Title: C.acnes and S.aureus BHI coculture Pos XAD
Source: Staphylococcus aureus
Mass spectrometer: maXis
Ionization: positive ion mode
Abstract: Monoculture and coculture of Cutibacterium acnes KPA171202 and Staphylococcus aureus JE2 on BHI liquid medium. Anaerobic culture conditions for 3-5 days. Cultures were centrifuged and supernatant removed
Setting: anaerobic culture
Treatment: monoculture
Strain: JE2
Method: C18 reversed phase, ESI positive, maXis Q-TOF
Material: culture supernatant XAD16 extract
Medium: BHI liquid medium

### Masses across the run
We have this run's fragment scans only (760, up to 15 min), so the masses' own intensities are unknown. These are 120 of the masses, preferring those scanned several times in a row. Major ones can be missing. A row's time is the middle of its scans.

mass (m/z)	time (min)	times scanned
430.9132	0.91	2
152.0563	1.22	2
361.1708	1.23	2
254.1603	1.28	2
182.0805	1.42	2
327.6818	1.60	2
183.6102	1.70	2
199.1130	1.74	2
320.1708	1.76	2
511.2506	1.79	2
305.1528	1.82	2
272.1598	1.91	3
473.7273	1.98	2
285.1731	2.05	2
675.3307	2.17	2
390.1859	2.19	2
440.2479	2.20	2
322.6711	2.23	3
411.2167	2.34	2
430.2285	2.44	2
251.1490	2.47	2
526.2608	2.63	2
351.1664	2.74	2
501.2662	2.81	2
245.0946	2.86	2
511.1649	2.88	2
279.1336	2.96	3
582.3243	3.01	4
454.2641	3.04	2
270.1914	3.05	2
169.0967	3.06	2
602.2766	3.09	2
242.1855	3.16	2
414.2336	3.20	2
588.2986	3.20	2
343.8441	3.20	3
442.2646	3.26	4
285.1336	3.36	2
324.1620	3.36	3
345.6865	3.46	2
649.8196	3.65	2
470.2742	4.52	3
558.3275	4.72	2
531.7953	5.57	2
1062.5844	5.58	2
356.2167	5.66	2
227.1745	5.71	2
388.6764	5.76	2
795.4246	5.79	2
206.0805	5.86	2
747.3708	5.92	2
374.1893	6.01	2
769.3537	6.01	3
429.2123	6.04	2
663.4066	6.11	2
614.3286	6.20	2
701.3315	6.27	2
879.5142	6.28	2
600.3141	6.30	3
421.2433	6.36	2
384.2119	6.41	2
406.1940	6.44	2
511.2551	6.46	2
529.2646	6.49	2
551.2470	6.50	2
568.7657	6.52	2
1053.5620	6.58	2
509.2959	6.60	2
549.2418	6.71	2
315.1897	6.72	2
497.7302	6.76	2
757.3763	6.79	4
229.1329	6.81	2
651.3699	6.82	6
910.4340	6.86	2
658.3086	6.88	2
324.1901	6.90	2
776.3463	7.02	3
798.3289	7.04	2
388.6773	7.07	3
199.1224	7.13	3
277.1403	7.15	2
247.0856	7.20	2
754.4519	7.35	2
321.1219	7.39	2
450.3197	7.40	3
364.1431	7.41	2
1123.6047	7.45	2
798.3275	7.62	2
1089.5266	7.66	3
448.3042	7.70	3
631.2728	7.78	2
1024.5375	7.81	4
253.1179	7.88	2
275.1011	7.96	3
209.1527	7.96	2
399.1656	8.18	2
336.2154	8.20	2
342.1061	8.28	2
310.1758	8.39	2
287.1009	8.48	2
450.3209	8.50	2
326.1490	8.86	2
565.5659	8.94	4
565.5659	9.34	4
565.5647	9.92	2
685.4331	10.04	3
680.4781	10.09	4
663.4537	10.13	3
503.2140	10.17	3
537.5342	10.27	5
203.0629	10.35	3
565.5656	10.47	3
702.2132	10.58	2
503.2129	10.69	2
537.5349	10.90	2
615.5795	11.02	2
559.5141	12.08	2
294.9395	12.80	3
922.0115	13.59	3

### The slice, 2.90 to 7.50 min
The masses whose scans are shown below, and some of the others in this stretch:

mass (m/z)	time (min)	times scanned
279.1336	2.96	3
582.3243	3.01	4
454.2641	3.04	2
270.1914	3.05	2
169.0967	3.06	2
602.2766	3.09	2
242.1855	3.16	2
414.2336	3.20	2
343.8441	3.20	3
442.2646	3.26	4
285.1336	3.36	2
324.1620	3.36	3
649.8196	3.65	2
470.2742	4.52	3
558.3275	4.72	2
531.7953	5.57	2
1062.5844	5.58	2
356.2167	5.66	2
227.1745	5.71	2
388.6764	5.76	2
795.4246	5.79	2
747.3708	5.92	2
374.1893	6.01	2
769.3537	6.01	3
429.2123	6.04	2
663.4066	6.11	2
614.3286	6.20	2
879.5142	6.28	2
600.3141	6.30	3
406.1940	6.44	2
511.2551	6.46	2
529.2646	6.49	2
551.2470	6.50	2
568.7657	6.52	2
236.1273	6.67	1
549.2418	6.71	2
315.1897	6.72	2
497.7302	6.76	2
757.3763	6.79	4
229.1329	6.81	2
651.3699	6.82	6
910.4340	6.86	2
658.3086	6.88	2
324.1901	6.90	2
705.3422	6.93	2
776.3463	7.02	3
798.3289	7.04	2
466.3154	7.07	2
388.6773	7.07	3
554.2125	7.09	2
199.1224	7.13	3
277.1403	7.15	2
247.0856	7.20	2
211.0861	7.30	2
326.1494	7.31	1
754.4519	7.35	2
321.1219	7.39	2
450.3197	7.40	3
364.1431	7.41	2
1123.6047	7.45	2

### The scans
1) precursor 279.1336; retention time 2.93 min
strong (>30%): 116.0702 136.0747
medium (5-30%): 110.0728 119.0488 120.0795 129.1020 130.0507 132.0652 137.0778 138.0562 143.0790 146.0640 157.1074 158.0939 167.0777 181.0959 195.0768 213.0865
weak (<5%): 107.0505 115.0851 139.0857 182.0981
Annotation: Tentatively tyrosyl-proline, NC(Cc1ccc(O)cc1)C(=O)N1CCCC1C(=O)O or a related isomer (C14H18N2O4, [M+H]+). Class: Carboxylic acids and derivatives.
Peaks: 213.0865 = C9H13N2O4+ loss of C5H6; 181.0959 = C9H13N2O2+ loss of C5H6O2; 139.0857 = C7H11N2O+; 136.0747 = C8H10NO+; 132.0652 = C5H10NO3+; 129.1020 = C6H13N2O+; 120.0795 = C8H10N+; 119.0488 = C8H7O+; 116.0702 = C5H10NO2+

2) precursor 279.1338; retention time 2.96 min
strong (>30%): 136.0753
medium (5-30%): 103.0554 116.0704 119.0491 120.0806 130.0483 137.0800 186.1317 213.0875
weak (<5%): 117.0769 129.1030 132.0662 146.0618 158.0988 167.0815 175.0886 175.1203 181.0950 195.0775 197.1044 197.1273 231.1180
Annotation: Tentatively tyrosyl-proline, NC(Cc1ccc(O)cc1)C(=O)N1CCCC1C(=O)O or a related isomer (C14H18N2O4, [M+H]+). Class: Carboxylic acids and derivatives.
Peaks: 136.0753 = C8H10NO+; 130.0483 = C5H8NO3+; 120.0806 = C8H10N+; 119.0491 = C8H7O+; 116.0704 = C5H10NO2+

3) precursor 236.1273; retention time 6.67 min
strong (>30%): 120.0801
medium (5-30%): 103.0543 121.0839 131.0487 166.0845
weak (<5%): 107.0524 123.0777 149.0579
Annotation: Neutral formula C13H17NO3 ([M+H]+); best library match Phe-C4:0, SMILES CCCC(=O)NC(Cc1ccccc1)C(=O)O.
Peaks: 131.0487 = C9H7O+; 120.0801 = C8H10N+ phenylalanine immonium; 103.0543 = C8H7+

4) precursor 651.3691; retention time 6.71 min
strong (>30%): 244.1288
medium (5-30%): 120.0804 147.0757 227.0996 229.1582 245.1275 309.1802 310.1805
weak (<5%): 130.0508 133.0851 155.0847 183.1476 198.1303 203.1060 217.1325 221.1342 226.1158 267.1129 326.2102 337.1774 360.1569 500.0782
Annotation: The ion is C31H51N6O9+.
Peaks: 245.1275 = C14H17N2O2+; 244.1288 = C10H18N3O4+; 229.1582 = C16H21O+; 183.1476 = C10H19N2O+; 147.0757 = C5H11N2O3+; 120.0804 = C8H10N+

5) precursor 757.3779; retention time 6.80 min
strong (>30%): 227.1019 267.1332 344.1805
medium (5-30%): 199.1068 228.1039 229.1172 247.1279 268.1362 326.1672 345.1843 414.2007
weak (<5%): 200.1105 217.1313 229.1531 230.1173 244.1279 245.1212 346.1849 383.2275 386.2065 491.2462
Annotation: Best ion formula, uncertain: C37H53N6O11+.
Peaks: 414.2007 = C22H28N3O5+; 344.1805 = C15H26N3O6+; 247.1279 = C10H19N2O5+; 229.1172 = C10H17N2O4+; 199.1068 = C9H15N2O3+

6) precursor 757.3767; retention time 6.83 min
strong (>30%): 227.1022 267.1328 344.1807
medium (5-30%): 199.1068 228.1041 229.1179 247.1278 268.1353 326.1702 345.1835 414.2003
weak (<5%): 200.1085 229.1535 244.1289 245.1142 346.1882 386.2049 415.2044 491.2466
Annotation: Best ion formula, uncertain: C37H53N6O11+.
Peaks: 414.2003 = C22H28N3O5+; 344.1807 = C15H26N3O6+; 326.1702 = C15H24N3O5+; 247.1278 = C10H19N2O5+; 199.1068 = C9H15N2O3+

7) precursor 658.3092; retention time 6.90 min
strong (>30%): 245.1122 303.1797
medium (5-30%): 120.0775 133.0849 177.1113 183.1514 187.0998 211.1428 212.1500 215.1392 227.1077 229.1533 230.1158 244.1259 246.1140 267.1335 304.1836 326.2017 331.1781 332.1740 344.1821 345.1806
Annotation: Not annotated.

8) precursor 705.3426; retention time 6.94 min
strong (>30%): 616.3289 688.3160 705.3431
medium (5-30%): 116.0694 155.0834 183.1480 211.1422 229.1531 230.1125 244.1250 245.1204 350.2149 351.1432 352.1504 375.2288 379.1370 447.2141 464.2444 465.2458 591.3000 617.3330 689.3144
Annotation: Candidate ion formulas, none certain: C36H50N4NaO9+, score 0.09. Mass differences fit NH3 to 688.3160. Fragments with one fitting formula: 116.0694 C5H10NO2+.

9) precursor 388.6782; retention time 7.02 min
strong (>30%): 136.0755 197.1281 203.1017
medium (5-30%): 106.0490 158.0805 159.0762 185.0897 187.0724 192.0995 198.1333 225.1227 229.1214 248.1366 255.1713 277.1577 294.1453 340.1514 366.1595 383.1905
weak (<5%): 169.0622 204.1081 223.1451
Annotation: Fragments with one fitting formula: 158.0805 C7H12NO3+, 136.0755 C8H10NO+, 106.0490 C3H8NO3+.

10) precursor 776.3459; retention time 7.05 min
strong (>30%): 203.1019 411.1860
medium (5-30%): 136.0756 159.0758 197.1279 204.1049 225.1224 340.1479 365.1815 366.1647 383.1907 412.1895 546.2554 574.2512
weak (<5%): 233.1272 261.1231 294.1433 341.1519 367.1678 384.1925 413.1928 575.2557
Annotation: Ion C35H50N7O13+, likely [M+H]+ of C35H49N7O13; structure open. Class: Polypeptides.
Candidates for C35H49N7O13 [M+H]+, with the chance of each: 10% CC(C)CC(NC(=O)C1CCC(=O)N1)C(=O)NC(CC(=O)O)C(=O)NC(C)C(=O)NC(Cc1ccc(O)cc1)C(=O)N1CCCC1C(=O)NC(CO)C(=O)O (in silico); 90% not listed
Peaks: 574.2512 = C32H36N3O7+; 340.1479 = C15H22N3O6+; 225.1224 = C11H17N2O3+; 203.1019 = C8H15N2O4+; 197.1279 = C10H17N2O2+; 159.0758 = C6H11N2O3+; 136.0756 = C8H10NO+

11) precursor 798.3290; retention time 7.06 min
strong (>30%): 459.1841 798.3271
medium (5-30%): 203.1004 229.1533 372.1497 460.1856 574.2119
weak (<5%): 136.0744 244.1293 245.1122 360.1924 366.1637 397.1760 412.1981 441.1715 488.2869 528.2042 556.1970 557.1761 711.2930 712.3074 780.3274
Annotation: Elutes with scan 10, and the two masses fit one molecule, C35H49N7O13, as [M+H]+ there and [M+Na]+ here. So this ion is probably C35H49N7NaO13+.
Peaks: 798.3271 = C35H49N7NaO13+ precursor; 229.1533 = C11H21N2O3+; 203.1004 = C7H12N6Na+; 136.0744 = C8H10NO+

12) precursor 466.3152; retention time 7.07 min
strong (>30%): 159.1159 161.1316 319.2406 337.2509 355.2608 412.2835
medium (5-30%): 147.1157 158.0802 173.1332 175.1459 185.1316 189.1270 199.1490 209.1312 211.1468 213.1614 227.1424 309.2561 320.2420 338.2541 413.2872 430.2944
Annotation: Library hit: glycohyocholic acid; C26H43NO6; [M+H]+; CC(CCC(=O)NCC(=O)O)C1CCC2C3C(O)C(O)C4CC(O)CCC4(C)C3CCC12C. Regioisomers cannot be ruled out by MS2.
Peaks: 430.2944 = C26H40NO4+ loss of 2 H2O; 412.2835 = C26H38NO3+ loss of 3 H2O; 355.2608 = C24H35O2+; 337.2509 = C24H33O+; 319.2406 = C24H31+; 309.2561 = C23H33+; 227.1424 = C16H19O+; 211.1468 = C16H19+; 209.1312 = C16H17+; 189.1270 = C13H17O+; 185.1316 = C14H17+; 161.1316 = C12H17+; 159.1159 = C12H15+; 158.0802 = C7H12NO3+ (*C(C)CCC(=O)NCC(=O)O); 147.1157 = C11H15+

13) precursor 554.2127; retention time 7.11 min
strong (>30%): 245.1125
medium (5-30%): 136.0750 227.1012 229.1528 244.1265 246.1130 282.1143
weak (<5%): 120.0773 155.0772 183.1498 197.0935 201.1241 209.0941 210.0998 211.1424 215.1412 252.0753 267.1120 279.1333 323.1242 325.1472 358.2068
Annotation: Best ion formula, uncertain: C28H32N3O9+. This scan alone may not settle the call.
Peaks: 245.1125 = C10H17N2O5+; 229.1528 = C11H21N2O3+; 227.1012 = C10H15N2O4+; 136.0750 = C8H10NO+

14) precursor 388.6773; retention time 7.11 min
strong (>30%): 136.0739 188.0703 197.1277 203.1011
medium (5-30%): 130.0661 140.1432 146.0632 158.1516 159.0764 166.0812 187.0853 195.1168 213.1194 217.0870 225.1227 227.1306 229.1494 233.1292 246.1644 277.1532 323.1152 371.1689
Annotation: Fragments with one fitting formula: 140.1432 C9H18N+.

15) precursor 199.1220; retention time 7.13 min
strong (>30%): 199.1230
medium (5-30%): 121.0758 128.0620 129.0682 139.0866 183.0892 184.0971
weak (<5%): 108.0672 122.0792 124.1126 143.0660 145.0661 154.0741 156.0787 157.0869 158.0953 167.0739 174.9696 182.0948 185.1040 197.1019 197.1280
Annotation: The ion is C13H15N2+. This scan alone may not settle the call.

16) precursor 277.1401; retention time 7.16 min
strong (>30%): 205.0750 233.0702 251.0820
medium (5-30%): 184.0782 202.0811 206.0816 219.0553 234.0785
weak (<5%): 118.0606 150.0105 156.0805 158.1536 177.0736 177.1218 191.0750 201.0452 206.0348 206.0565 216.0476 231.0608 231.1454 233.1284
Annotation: Best ion formula, uncertain: C14H22NaO4+. This ion alone may not settle the call. Much of the strong signal is not assigned to this ion.

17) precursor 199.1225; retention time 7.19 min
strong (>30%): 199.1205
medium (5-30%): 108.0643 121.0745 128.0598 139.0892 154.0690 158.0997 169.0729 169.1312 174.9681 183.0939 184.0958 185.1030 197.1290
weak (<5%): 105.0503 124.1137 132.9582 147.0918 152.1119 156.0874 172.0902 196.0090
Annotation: Mass differences fit C6H6 to 121.0745.

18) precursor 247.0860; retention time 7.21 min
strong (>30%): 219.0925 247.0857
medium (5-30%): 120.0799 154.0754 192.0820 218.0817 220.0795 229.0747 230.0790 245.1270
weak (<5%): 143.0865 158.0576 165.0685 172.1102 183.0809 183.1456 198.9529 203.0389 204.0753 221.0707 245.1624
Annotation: Ion C16H11N2O+, likely [M+H]+ of C16H10N2O; structure open.

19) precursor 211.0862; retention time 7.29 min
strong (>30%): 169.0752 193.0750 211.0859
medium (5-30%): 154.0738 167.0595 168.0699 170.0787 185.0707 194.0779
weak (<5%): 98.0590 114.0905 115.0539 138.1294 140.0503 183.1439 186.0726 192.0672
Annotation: [M+H]+ of C13H10N2O. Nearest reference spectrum 1-acetyl beta carboline, CC(=O)c1nccc2c1[nH]c1ccccc12; the fit is partial, so an isomer is as likely. Belongs to Harmala alkaloids.
Peaks: 211.0859 = C13H11N2O+ precursor; 193.0750 = C13H9N2+ loss of H2O; 185.0707 = C11H9N2O+ loss of C2H2; 169.0752 = C11H9N2+ loss of C2H2O; 167.0595 = C11H7N2+ loss of C2H4O

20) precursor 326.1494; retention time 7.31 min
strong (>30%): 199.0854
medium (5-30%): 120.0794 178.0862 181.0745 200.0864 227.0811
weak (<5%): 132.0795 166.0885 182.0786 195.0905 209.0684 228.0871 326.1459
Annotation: Ion C18H20N3O3+, likely [M+H]+ of C18H19N3O3; structure open.
Candidates for C18H19N3O3 [M+H]+, with the chance of each: 21% Cc1nc(C(=O)NC(C(=O)O)C(C)C)cc2c1[nH]c1ccccc12; 79% not listed
Peaks: 326.1459 = C18H20N3O3+ precursor; 227.0811 = C13H11N2O2+ loss of C5H9NO; 199.0854 = C12H11N2O+; 181.0745 = C12H9N2+; 178.0862 = C10H12NO2+; 120.0794 = C8H10N+

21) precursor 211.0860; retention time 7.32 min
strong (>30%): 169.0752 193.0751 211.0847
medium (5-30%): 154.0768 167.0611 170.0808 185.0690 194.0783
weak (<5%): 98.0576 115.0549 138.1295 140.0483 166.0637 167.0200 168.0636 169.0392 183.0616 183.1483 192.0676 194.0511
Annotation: [M+H]+ of C13H10N2O; best candidate, uncertain: 1-acetyl beta carboline, CC(=O)c1nccc2c1[nH]c1ccccc12. This scan alone may not settle the call.
Candidates for C13H10N2O [M+H]+, with the chance of each: 68% 1-acetyl beta carboline, CC(=O)c1nccc2c1[nH]c1ccccc12; 4% 1-(3H-benzo[e]benzimidazol-2-yl)ethanone, CC(=O)c1nc2c(ccc3ccccc32)[nH]1; 28% not listed
Peaks: 211.0847 = C13H11N2O+ precursor; 193.0751 = C13H9N2+ loss of H2O; 169.0752 = C11H9N2+ loss of C2H2O

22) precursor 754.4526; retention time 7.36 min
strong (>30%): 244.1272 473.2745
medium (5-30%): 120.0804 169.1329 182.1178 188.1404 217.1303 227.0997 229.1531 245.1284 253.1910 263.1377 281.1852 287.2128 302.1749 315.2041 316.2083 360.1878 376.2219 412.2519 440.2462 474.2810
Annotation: Fragments with one fitting formula: 169.1329 C9H17N2O+, 120.0804 C8H10N+.

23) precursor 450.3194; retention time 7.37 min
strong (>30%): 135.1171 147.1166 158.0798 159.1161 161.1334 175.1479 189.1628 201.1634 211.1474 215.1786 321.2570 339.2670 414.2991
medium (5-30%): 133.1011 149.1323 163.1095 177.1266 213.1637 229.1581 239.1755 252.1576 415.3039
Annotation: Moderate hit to Glycoursodeoxycholic acid, OC1CC2CC(O)CCC2(C)C2CCC3(C)C(C(C)CCC(=O)NCC(=O)O)CCC3C12; C26H43NO5 as [M+H]+. The formula is firmer than the structure. The isomer glycodeoxycholic acid (CC(CCC(=O)NCC(=O)O)C1CCC2C3CCC4CC(O)CCC4(C)C3CC(O)C12C) fits about as well. Class: Steroids and steroid derivatives.
Peaks: 414.2991 = C26H40NO3+ loss of 2 H2O; 339.2670 = C24H35O+; 321.2570 = C24H33+; 252.1576 = C14H22NO3+; 229.1581 = C16H21O+; 215.1786 = C16H23+; 213.1637 = C16H21+; 211.1474 = C16H19+; 201.1634 = C15H21+; 189.1628 = C14H21+; 177.1266 = C12H17O+; 175.1479 = C13H19+; 159.1161 = C12H15+; 158.0798 = C7H12NO3+; 149.1323 = C11H17+; 147.1166 = C11H15+; 135.1171 = C10H15+; 133.1011 = C10H13+

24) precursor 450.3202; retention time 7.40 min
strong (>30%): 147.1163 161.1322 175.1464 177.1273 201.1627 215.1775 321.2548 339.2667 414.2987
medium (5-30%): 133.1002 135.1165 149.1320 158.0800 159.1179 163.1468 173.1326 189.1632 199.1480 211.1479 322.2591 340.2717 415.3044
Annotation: [M+H]+ of C26H43NO5; best candidate, uncertain: Glycoursodeoxycholic acid, CC(CCC(=O)NCC(=O)O)C1CCC2C3C(O)CC4CC(O)CCC4(C)C3CCC12C. Class: Steroids and steroid derivatives.
Candidates for C26H43NO5 [M+H]+, with the chance of each: 53% Glycoursodeoxycholic acid, CC(CCC(=O)NCC(=O)O)C1CCC2C3C(O)CC4CC(O)CCC4(C)C3CCC12C; 3% glycodeoxycholic acid, CC(CCC(=O)NCC(=O)O)C1CCC2C3CCC4CC(O)CCC4(C)C3CC(O)C12C; 44% not listed
Peaks: 414.2987 = C26H40NO3+ loss of 2 H2O; 339.2667 = C24H35O+; 321.2548 = C24H33+; 215.1775 = C16H23+; 211.1479 = C16H19+; 201.1627 = C15H21+; 199.1480 = C15H19+; 189.1632 = C14H21+; 177.1273 = C12H17O+; 175.1464 = C13H19+; 173.1326 = C13H17+; 163.1468 = C12H19+; 161.1322 = C12H17+; 158.0800 = C7H12NO3+; 149.1320 = C11H17+; 147.1163 = C11H15+; 135.1165 = C10H15+; 133.1002 = C10H13+

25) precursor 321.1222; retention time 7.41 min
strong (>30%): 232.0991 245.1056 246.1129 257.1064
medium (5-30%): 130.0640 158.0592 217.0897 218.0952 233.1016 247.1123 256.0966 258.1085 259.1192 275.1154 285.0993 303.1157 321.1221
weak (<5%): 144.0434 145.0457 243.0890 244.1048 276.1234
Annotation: Ion C19H17N2O3+, likely [M+H]+ of C19H16N2O3; structure open. Class: Indoles and derivatives.
Candidates for C19H16N2O3 [M+H]+, with the chance of each: 15% O=C(O)C(O)Cc1c(-c2c[nH]c3ccccc23)[nH]c2ccccc12 (in silico); 5% O=C(O)C(O)C(c1c[nH]c2ccccc12)c1c[nH]c2ccccc12 (in silico); 80% not listed
Peaks: 321.1221 = C19H17N2O3+ precursor; 275.1154 = C18H15N2O+ loss of CH2O2; 257.1064 = C18H13N2+ loss of CH2O2 + H2O; 256.0966 = C15H14NO3+ loss of C4H3N; 246.1129 = C17H14N2+•; 245.1056 = C17H13N2+ loss of C2H4O3; 232.0991 = C16H12N2+•; 218.0952 = C16H12N+; 158.0592 = C10H8NO+; 130.0640 = C9H8N+

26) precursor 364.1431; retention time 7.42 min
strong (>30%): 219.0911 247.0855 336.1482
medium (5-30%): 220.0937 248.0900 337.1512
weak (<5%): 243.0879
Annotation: Ion C24H18N3O+, likely [M+H]+ of C24H17N3O; structure open. Class: Indoles and derivatives.
Peaks: 336.1482 = C23H18N3+ loss of CO; 247.0855 = C16H11N2O+; 219.0911 = C15H11N2+

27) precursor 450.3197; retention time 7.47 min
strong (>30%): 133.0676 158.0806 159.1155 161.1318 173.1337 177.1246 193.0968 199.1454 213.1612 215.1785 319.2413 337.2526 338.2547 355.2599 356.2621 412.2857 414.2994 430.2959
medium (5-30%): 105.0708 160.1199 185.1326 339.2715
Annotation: The ion is C26H44NO5+. This scan alone may not settle the call.

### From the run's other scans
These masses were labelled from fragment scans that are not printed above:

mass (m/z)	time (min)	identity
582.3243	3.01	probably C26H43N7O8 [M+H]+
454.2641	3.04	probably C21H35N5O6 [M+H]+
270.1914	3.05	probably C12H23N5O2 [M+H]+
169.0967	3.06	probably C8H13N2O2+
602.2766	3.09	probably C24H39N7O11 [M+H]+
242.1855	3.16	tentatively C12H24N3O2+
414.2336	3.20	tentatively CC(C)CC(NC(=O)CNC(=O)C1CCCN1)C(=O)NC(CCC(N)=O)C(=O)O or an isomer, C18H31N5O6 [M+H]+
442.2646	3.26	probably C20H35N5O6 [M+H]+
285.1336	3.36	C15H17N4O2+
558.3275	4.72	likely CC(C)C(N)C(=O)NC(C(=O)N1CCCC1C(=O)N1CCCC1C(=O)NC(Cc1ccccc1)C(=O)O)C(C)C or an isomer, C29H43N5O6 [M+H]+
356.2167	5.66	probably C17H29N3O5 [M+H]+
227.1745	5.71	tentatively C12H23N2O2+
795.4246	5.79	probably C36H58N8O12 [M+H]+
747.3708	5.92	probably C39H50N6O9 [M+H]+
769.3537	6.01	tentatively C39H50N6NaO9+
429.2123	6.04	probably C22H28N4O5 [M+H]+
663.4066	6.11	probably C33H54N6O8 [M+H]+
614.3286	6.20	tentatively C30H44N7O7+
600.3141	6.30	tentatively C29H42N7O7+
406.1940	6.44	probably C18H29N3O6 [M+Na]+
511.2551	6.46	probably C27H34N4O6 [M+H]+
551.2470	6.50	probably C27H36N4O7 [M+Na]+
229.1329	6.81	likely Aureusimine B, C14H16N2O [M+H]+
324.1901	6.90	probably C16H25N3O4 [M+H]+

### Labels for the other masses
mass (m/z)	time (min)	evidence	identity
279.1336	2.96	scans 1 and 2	tentatively tyrosyl-proline or an isomer, C14H18N2O4 [M+H]+
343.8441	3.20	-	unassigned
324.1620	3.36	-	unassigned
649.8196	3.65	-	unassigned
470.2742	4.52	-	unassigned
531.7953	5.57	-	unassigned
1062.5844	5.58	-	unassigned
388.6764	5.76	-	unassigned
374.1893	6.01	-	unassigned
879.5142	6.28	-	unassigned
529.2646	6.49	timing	probably [M+H]+ of the molecule that gives 551.2470 (C27H36N4O7)
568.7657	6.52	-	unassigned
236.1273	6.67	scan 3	putatively Phe-C4:0, C13H17NO3 [M+H]+
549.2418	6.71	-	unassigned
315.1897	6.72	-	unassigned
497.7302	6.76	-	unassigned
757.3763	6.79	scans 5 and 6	tentatively C37H53N6O11+
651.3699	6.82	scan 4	C31H51N6O9+
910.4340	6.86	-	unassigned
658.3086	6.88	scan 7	unassigned
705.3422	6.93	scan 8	unassigned
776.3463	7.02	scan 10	probably C35H49N7O13 [M+H]+
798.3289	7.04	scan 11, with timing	probably [M+Na]+ of the molecule that gives 776.3463 (C35H49N7O13)
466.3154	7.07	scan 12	putatively glycohyocholic acid, C26H43NO6 [M+H]+
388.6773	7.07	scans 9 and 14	unassigned
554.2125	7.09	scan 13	tentatively C28H32N3O9+
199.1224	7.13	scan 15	probably C13H15N2+
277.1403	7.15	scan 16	tentatively C14H22NaO4+ (the spectrum may be mixed)
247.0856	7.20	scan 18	probably C16H10N2O [M+H]+
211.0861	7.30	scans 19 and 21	tentatively 1-acetyl beta carboline or an isomer, C13H10N2O [M+H]+
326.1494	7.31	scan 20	probably C18H19N3O3 [M+H]+
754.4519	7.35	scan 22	unassigned
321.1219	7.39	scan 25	probably C19H16N2O3 [M+H]+
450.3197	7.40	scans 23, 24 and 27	tentatively Glycoursodeoxycholic acid or an isomer, C26H43NO5 [M+H]+
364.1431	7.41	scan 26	probably C24H17N3O [M+H]+
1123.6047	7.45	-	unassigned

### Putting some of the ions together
- At 6.50 min, 2 masses probably come from one molecule, C27H36N4O7: 551.2470 [M+Na]+ and 529.2646 [M+H]+.
- At 7.02 min, 2 masses probably come from one molecule, C35H49N7O13: 776.3463 [M+H]+ and 798.3289 [M+Na]+.